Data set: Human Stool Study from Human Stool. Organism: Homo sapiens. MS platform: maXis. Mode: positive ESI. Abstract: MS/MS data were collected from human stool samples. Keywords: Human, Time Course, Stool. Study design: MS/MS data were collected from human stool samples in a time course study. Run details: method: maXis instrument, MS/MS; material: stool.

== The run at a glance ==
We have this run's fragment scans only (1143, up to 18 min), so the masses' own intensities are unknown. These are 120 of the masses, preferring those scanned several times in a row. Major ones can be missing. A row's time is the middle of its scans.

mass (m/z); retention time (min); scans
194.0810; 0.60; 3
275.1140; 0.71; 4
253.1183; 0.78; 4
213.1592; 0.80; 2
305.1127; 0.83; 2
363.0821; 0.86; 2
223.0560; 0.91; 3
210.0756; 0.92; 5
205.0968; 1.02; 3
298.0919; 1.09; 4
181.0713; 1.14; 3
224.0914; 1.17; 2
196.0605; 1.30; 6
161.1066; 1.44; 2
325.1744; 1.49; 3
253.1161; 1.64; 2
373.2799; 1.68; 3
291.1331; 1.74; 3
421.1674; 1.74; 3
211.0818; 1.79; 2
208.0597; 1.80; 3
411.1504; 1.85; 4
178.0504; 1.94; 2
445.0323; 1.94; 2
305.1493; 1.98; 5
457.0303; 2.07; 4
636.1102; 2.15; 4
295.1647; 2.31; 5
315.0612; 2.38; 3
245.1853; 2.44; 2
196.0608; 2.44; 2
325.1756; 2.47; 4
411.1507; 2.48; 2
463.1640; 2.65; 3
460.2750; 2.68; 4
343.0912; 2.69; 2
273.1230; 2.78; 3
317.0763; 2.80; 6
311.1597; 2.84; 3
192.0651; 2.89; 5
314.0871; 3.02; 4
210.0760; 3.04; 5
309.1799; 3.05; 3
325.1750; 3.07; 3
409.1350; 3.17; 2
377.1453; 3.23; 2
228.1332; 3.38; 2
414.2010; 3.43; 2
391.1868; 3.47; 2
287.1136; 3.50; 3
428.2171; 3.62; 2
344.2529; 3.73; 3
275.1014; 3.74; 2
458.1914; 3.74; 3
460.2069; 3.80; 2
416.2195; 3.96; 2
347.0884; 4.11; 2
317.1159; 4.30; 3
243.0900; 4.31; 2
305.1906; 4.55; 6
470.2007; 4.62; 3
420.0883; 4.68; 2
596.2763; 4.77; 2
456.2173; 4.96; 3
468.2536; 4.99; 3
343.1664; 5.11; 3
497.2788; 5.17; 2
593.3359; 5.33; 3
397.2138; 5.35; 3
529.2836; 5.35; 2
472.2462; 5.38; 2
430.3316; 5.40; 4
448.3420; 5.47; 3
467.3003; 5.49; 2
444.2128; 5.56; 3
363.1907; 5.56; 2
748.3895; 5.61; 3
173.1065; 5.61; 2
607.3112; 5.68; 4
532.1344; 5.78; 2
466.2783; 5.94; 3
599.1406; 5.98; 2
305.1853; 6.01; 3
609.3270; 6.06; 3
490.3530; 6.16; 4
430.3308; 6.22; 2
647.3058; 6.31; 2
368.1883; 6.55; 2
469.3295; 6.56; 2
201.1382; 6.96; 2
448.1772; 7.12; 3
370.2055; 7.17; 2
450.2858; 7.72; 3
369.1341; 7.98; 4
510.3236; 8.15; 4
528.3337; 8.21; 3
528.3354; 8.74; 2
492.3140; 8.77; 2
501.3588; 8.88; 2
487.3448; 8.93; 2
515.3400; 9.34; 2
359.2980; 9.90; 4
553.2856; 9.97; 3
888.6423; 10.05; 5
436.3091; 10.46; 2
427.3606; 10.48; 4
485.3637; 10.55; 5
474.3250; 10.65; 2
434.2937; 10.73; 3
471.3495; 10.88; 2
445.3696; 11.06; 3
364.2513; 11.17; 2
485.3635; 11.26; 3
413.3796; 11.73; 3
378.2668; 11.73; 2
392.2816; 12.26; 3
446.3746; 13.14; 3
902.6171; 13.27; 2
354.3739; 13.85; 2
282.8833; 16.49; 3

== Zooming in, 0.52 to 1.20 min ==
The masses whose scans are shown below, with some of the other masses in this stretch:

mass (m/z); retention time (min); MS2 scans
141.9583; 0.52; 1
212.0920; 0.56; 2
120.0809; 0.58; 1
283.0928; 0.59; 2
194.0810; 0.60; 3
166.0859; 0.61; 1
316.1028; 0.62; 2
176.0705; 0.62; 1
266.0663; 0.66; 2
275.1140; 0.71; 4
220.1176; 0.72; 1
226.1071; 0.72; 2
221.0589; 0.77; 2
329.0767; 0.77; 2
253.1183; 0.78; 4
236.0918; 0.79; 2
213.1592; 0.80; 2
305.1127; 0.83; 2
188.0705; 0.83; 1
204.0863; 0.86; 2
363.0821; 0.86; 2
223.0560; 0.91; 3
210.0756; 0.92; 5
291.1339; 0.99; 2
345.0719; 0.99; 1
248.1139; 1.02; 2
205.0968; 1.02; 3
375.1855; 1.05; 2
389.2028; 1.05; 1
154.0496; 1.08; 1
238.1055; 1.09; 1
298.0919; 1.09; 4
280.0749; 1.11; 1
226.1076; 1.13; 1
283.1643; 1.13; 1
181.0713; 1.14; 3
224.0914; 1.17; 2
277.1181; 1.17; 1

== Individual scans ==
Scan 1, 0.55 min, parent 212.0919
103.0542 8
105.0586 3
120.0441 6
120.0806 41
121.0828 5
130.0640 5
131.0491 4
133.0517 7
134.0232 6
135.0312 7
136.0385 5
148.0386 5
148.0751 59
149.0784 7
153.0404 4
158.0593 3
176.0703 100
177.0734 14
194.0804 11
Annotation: Neutral losses: H2O to 194.0804, 2 H2O to 176.0703, CH2O2 + H2O to 148.0751. Ion C10H14NO4+, likely [M+H]+ of C10H13NO4; structure open. Confidence 1.00.
Ranked candidates for C10H13NO4 [M+H]+:
- CC(O)CNc1cc(C(=O)O)ccc1O 0.17
- CC(O)CNc1c(O)cccc1C(=O)O 0.10
- CC(O)CNc1ccc(O)c(C(=O)O)c1 (in silico) 0.07
- other 0.66

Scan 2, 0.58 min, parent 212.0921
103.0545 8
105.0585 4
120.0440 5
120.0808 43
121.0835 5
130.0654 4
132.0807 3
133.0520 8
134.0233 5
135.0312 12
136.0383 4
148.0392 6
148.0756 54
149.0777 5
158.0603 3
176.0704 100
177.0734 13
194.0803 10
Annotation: Neutral losses: 2 H2O to 176.0704, CH2O2 + H2O to 148.0756. Ion C10H14NO4+, likely [M+H]+ of C10H13NO4; structure open. Confidence 1.00. Class: Benzene and substituted derivatives.
Ranked candidates for C10H13NO4 [M+H]+:
- CC(O)CNc1cc(C(=O)O)ccc1O 0.17
- CC(O)CNc1c(O)cccc1C(=O)O 0.10
- CC(O)CNc1ccc(O)c(C(=O)O)c1 (in silico) 0.07
- other 0.66

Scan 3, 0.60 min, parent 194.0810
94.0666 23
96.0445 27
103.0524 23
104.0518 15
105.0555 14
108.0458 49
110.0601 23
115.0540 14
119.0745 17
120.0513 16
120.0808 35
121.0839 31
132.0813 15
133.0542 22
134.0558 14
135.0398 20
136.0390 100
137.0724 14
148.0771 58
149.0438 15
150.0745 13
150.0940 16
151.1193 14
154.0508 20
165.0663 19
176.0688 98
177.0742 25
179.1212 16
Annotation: Comes out with scan 1, and together they fit one molecule, C10H13NO4, as [M+H]+ there and [M+H-H2O]+ here. That would make the ion C10H12NO3+.

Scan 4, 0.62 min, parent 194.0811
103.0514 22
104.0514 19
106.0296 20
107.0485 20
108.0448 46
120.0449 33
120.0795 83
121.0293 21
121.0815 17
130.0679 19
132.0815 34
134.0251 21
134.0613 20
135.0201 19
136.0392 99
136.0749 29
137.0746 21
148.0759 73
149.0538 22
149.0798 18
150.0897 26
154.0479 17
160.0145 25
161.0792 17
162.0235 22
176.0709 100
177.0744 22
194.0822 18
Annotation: Comes out with scan 1, and together they fit one molecule, C10H13NO4, as [M+H]+ there and [M+H-H2O]+ here. Going by this scan only: Neutral losses: H2O to 176.0709, CO2 to 150.0897, CH2O2 to 148.0759, C2H2O3 to 120.0795. Tentatively prop-2-enyl 5-amino-2-hydroxybenzoate, C=CCOC(=O)c1cc(N)ccc1O (C10H11NO3, [M+H]+). Confidence 0.65.
Ranked candidates for C10H11NO3 [M+H]+:
- prop-2-enyl 5-amino-2-hydroxybenzoate, C=CCOC(=O)c1cc(N)ccc1O 0.65
- 6-methyl-2-prop-2-enoxypyridine-3-carboxylic acid, C=CCOc1nc(C)ccc1C(=O)O 0.03
- other 0.32

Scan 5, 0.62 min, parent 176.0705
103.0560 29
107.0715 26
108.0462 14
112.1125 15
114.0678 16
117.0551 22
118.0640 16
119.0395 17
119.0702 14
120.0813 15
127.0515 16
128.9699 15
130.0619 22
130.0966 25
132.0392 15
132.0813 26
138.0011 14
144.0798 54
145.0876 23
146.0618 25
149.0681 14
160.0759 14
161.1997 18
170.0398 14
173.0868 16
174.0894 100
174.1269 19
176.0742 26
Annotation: Neutral losses: CO2 to 132.0813. Tentative composition C10H10NO2+. Much of the strong signal is not assigned to this ion.

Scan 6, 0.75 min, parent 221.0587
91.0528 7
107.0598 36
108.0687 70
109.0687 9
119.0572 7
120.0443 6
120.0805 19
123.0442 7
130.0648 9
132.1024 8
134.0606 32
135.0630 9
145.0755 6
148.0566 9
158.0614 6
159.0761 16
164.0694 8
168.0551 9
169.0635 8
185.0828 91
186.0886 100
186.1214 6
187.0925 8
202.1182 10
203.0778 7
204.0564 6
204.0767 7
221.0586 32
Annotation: Neutral losses: HCl to 185.0828. Ion C10H10ClN4+, likely [M+H]+ of C10H9ClN4; structure open. Confidence 0.75.
Ranked candidates for C10H9ClN4 [M+H]+:
- 4-N-(6-chloropyridazin-3-yl)benzene-1,4-diamine, Nc1ccc(Nc2ccc(Cl)nn2)cc1 0.22
- other 0.78

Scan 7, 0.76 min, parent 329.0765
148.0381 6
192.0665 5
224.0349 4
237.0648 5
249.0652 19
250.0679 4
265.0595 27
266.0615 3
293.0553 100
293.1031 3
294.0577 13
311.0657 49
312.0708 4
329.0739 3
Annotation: Ion C16H13N2O6+, likely [M+H]+ of C16H12N2O6; structure open. Confidence 0.96.
Ranked candidates for C16H12N2O6 [M+H]+:
- Actinocin, Cc1c2oc3c(C)ccc(C(=O)O)c3nc-2c(C(=O)O)c(N)c1=O 0.11
- other 0.89

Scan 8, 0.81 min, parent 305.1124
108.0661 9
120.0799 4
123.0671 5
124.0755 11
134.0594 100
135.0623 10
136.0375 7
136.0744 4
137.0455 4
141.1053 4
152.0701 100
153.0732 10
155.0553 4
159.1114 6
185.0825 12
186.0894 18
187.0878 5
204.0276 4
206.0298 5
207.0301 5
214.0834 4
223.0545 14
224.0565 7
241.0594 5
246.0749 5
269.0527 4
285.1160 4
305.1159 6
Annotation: Assigned ions: 152.0701 C8H10NO2+, 134.0594 C8H8NO+. Ion C15H17N2O5+, likely [M+H]+ of C15H16N2O5; structure open. Confidence 0.89.

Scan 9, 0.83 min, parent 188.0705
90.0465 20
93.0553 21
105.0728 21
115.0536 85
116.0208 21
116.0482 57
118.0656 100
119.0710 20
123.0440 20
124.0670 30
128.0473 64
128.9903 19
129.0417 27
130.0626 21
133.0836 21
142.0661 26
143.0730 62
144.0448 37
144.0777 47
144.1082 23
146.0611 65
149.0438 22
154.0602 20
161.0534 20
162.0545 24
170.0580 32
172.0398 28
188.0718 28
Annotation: Neutral losses: H2O to 170.0580, C2H2O to 146.0611, CH2O2 to 142.0661. The ion is C11H10NO2+.

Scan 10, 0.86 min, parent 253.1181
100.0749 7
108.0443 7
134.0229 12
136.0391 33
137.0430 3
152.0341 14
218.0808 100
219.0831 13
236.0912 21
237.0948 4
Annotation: Neutral losses: NH3 to 236.0912, H2O + NH3 to 218.0808. Tentatively 5-(5-aminopentanoylamino)-2-hydroxybenzoic acid, NCCCCC(=O)Nc1ccc(O)c(C(=O)O)c1 (C12H16N2O4, [M+H]+). Confidence 0.51. Class: Benzene and substituted derivatives.
Ranked candidates for C12H16N2O4 [M+H]+:
- 5-(5-aminopentanoylamino)-2-hydroxybenzoic acid, NCCCCC(=O)Nc1ccc(O)c(C(=O)O)c1 0.51
- 5-(4-aminopentanoylamino)-2-hydroxybenzoic acid, CC(N)CCC(=O)Nc1ccc(O)c(C(=O)O)c1 0.04
- other 0.45

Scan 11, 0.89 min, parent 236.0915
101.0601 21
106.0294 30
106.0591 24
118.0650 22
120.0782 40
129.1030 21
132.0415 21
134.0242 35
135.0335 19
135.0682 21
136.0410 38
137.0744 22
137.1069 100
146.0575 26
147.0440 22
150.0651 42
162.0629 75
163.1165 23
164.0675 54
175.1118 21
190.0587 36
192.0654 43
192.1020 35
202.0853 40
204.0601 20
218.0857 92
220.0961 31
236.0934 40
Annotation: Elutes with scan 10, and the two masses fit one molecule, C12H16N2O4, as [M+H]+ there and [M+H-NH3]+ here. That would make the ion C12H14NO4+.

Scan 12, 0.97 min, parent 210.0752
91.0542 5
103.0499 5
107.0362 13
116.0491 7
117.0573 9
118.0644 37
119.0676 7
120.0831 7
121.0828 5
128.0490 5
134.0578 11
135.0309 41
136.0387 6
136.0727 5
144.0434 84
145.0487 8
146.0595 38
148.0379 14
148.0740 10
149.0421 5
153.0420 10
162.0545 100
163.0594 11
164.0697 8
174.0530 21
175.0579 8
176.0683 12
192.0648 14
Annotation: Neutral losses: H2O to 192.0648, 2 H2O to 174.0530, CH2O2 + H2O to 146.0595. Ion C10H12NO4+, likely [M+H]+ of C10H11NO4; structure open. Confidence 0.77.

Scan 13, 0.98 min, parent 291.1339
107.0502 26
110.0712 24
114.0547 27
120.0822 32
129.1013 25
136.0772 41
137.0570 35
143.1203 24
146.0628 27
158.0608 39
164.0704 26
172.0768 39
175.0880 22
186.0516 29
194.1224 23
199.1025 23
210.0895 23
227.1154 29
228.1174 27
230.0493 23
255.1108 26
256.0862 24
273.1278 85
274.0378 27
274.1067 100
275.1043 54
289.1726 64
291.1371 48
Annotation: Neutral losses: NH3 to 274.1067, 2 H2O to 255.1108, CH2O2 + H2O to 227.1154. Tentative composition C15H19N2O4+. A better scan would help confirm this. Confidence 0.74.

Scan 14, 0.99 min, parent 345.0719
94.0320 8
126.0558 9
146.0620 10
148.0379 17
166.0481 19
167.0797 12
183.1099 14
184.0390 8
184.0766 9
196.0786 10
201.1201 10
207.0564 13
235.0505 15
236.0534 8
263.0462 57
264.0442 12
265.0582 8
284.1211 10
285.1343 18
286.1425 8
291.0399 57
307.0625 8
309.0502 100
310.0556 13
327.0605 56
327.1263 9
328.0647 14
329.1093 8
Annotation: Peaks explained: 327.0605 C16H11N2O6+, 309.0502 C16H9N2O5+. Ion C16H13N2O7+, likely [M+H]+ of C16H12N2O7; structure open. Confidence 0.92.

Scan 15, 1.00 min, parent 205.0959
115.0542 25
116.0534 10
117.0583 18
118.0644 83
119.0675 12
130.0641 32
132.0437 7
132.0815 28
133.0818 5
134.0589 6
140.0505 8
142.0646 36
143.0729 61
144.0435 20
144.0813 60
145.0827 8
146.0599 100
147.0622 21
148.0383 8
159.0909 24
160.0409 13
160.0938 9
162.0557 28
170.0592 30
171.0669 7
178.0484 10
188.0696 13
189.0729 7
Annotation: Neutral losses: NH3 to 188.0696, H2O + NH3 to 170.0592, CH2O2 to 159.0909, C2H5NO2 to 130.0641. Likely Tryptophan, NC(Cc1c[nH]c2ccccc12)C(=O)O (C11H12N2O2, [M+H]+). Confidence 0.70.
Ranked candidates for C11H12N2O2 [M+H]+:
- Tryptophan, NC(Cc1c[nH]c2ccccc12)C(=O)O 0.70
- other 0.30

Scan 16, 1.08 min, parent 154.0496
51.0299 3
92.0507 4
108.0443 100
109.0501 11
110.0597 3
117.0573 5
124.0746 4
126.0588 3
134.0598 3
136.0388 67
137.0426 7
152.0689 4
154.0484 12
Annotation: Ion C7H8NO3+, likely [M+H]+ of C7H7NO3; structure open. Confidence 0.96.
Ranked candidates for C7H7NO3 [M+H]+:
- 5-Aminosalicylic acid, Nc1ccc(O)c(C(=O)O)c1 0.22
- O=C1C=CC(CO)=CC1=NO 0.07
- 3-Hydroxyanthranilic acid, Nc1c(O)cccc1C(=O)O 0.04
- 2-Amino-5-hydroxybenzoic acid, Nc1ccc(O)cc1C(=O)O 0.04
- other 0.63

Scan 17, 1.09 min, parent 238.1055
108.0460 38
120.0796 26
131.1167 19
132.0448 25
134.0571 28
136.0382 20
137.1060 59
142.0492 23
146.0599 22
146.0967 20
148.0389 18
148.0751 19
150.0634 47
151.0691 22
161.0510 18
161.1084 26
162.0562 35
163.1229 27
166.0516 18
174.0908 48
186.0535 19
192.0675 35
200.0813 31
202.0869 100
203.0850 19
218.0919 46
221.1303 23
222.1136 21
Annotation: Neutral losses: CH2O2 + H2O to 174.0908. Tentative composition C12H16NO4+. A better scan would help confirm this. Confidence 0.79.

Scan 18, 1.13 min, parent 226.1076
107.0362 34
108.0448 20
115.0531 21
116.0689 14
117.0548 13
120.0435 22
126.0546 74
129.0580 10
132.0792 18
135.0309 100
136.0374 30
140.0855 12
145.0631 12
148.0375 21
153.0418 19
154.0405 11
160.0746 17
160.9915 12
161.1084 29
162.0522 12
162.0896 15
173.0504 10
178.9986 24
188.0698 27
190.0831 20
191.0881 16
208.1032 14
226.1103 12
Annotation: Neutral losses: CH2O2 + H2O to 162.0896. Tentative composition C11H16NO4+. A better scan would help confirm this. Confidence 0.64.

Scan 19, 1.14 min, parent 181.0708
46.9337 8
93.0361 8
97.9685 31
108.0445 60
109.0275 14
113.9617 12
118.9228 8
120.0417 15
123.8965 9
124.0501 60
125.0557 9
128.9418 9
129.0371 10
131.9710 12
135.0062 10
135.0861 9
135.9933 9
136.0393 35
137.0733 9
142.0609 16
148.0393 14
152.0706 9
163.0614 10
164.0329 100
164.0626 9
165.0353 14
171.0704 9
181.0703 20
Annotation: Tentative composition C7H9N4O2+. A better scan would help confirm this.

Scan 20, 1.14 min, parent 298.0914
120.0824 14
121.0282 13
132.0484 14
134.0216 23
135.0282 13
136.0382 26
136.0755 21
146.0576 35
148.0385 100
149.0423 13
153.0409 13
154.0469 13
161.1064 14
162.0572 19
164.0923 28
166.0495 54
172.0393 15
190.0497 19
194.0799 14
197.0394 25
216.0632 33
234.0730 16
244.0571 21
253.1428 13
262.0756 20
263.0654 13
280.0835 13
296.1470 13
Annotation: Neutral losses: 3 H2O to 244.0571, CH2O2 + H2O to 234.0730, C5H8O4 to 166.0495, C6H10O5 to 136.0382. Assigned ions: 166.0495 C8H8NO3+, 148.0385 C8H6NO2+, 136.0382 C7H6NO2+. Tentative composition C13H16NO7+. Confidence 0.83.

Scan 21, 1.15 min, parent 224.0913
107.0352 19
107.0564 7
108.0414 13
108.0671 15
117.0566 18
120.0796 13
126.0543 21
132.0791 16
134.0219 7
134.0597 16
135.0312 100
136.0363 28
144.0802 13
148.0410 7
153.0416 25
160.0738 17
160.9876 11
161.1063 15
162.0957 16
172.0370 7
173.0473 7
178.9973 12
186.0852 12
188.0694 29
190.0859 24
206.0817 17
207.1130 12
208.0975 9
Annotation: Ion C11H14NO4+, likely [M+H]+ of C11H13NO4; structure open. Confidence 0.94.

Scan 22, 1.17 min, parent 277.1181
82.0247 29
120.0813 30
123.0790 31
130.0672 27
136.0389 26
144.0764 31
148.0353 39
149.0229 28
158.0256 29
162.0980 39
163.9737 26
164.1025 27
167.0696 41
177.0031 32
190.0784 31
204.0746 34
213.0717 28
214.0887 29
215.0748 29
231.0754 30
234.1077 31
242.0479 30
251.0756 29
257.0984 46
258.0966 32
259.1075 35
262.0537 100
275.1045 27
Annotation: Neutral losses: H2O to 259.1075, C2H6O to 231.0754. Tentative composition C14H17N2O4+. A better scan would help confirm this. Much of the strong signal is not assigned to this ion.

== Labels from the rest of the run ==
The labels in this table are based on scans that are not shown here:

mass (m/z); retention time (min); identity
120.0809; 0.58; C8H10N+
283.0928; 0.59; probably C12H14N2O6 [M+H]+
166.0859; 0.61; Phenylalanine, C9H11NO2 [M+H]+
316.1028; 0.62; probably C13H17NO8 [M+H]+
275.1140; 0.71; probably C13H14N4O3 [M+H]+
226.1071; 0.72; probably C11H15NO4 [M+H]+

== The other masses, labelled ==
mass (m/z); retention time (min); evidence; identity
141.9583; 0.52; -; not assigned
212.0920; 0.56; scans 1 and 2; probably C10H13NO4 [M+H]+
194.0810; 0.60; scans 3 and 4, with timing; tentatively prop-2-enyl 5-amino-2-hydroxybenzoate, C10H11NO3 [M+H]+, though it may just be [M+H-H2O]+ of the molecule that gives 212.0920 (C10H13NO4)
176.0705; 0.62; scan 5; tentatively C10H10NO2+ (the spectrum may be mixed)
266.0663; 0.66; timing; probably [M+H-NH3]+ of the molecule that gives 283.0928 (C12H14N2O6)
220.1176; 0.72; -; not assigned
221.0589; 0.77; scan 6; probably C10H9ClN4 [M+H]+
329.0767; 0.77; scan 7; probably C16H12N2O6 [M+H]+
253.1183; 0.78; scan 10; tentatively 5-(5-aminopentanoylamino)-2-hydroxybenzoic acid, C12H16N2O4 [M+H]+
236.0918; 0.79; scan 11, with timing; probably [M+H-NH3]+ of the molecule that gives 253.1183 (C12H16N2O4)
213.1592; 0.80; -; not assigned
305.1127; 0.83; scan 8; probably C15H16N2O5 [M+H]+
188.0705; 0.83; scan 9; probably C11H10NO2+
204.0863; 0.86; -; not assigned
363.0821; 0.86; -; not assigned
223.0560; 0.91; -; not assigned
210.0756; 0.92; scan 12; probably C10H11NO4 [M+H]+
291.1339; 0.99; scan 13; tentatively C15H19N2O4+
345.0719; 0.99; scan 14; probably C16H12N2O7 [M+H]+
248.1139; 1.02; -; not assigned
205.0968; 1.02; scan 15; likely Tryptophan, C11H12N2O2 [M+H]+
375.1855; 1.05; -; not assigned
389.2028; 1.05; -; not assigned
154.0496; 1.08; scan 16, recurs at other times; probably C7H7NO3 [M+H]+ (perhaps background, or a peak's tail)
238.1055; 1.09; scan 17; tentatively C12H16NO4+
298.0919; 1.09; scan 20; tentatively C13H16NO7+
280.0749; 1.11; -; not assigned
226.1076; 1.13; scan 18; tentatively C11H16NO4+
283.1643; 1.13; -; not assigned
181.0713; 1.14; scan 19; tentatively C7H9N4O2+
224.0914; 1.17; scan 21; probably C11H13NO4 [M+H]+
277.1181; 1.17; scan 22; tentatively C14H17N2O4+ (the spectrum may be mixed)

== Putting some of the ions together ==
- At 0.59 min, 2 masses probably come from one molecule, C12H14N2O6: 283.0928 [M+H]+ and 266.0663 [M+H-NH3]+.
- At 0.78 min, 2 masses probably come from one molecule, tentatively 5-(5-aminopentanoylamino)-2-hydroxybenzoic acid (C12H16N2O4): 253.1183 [M+H]+ and 236.0918 [M+H-NH3]+.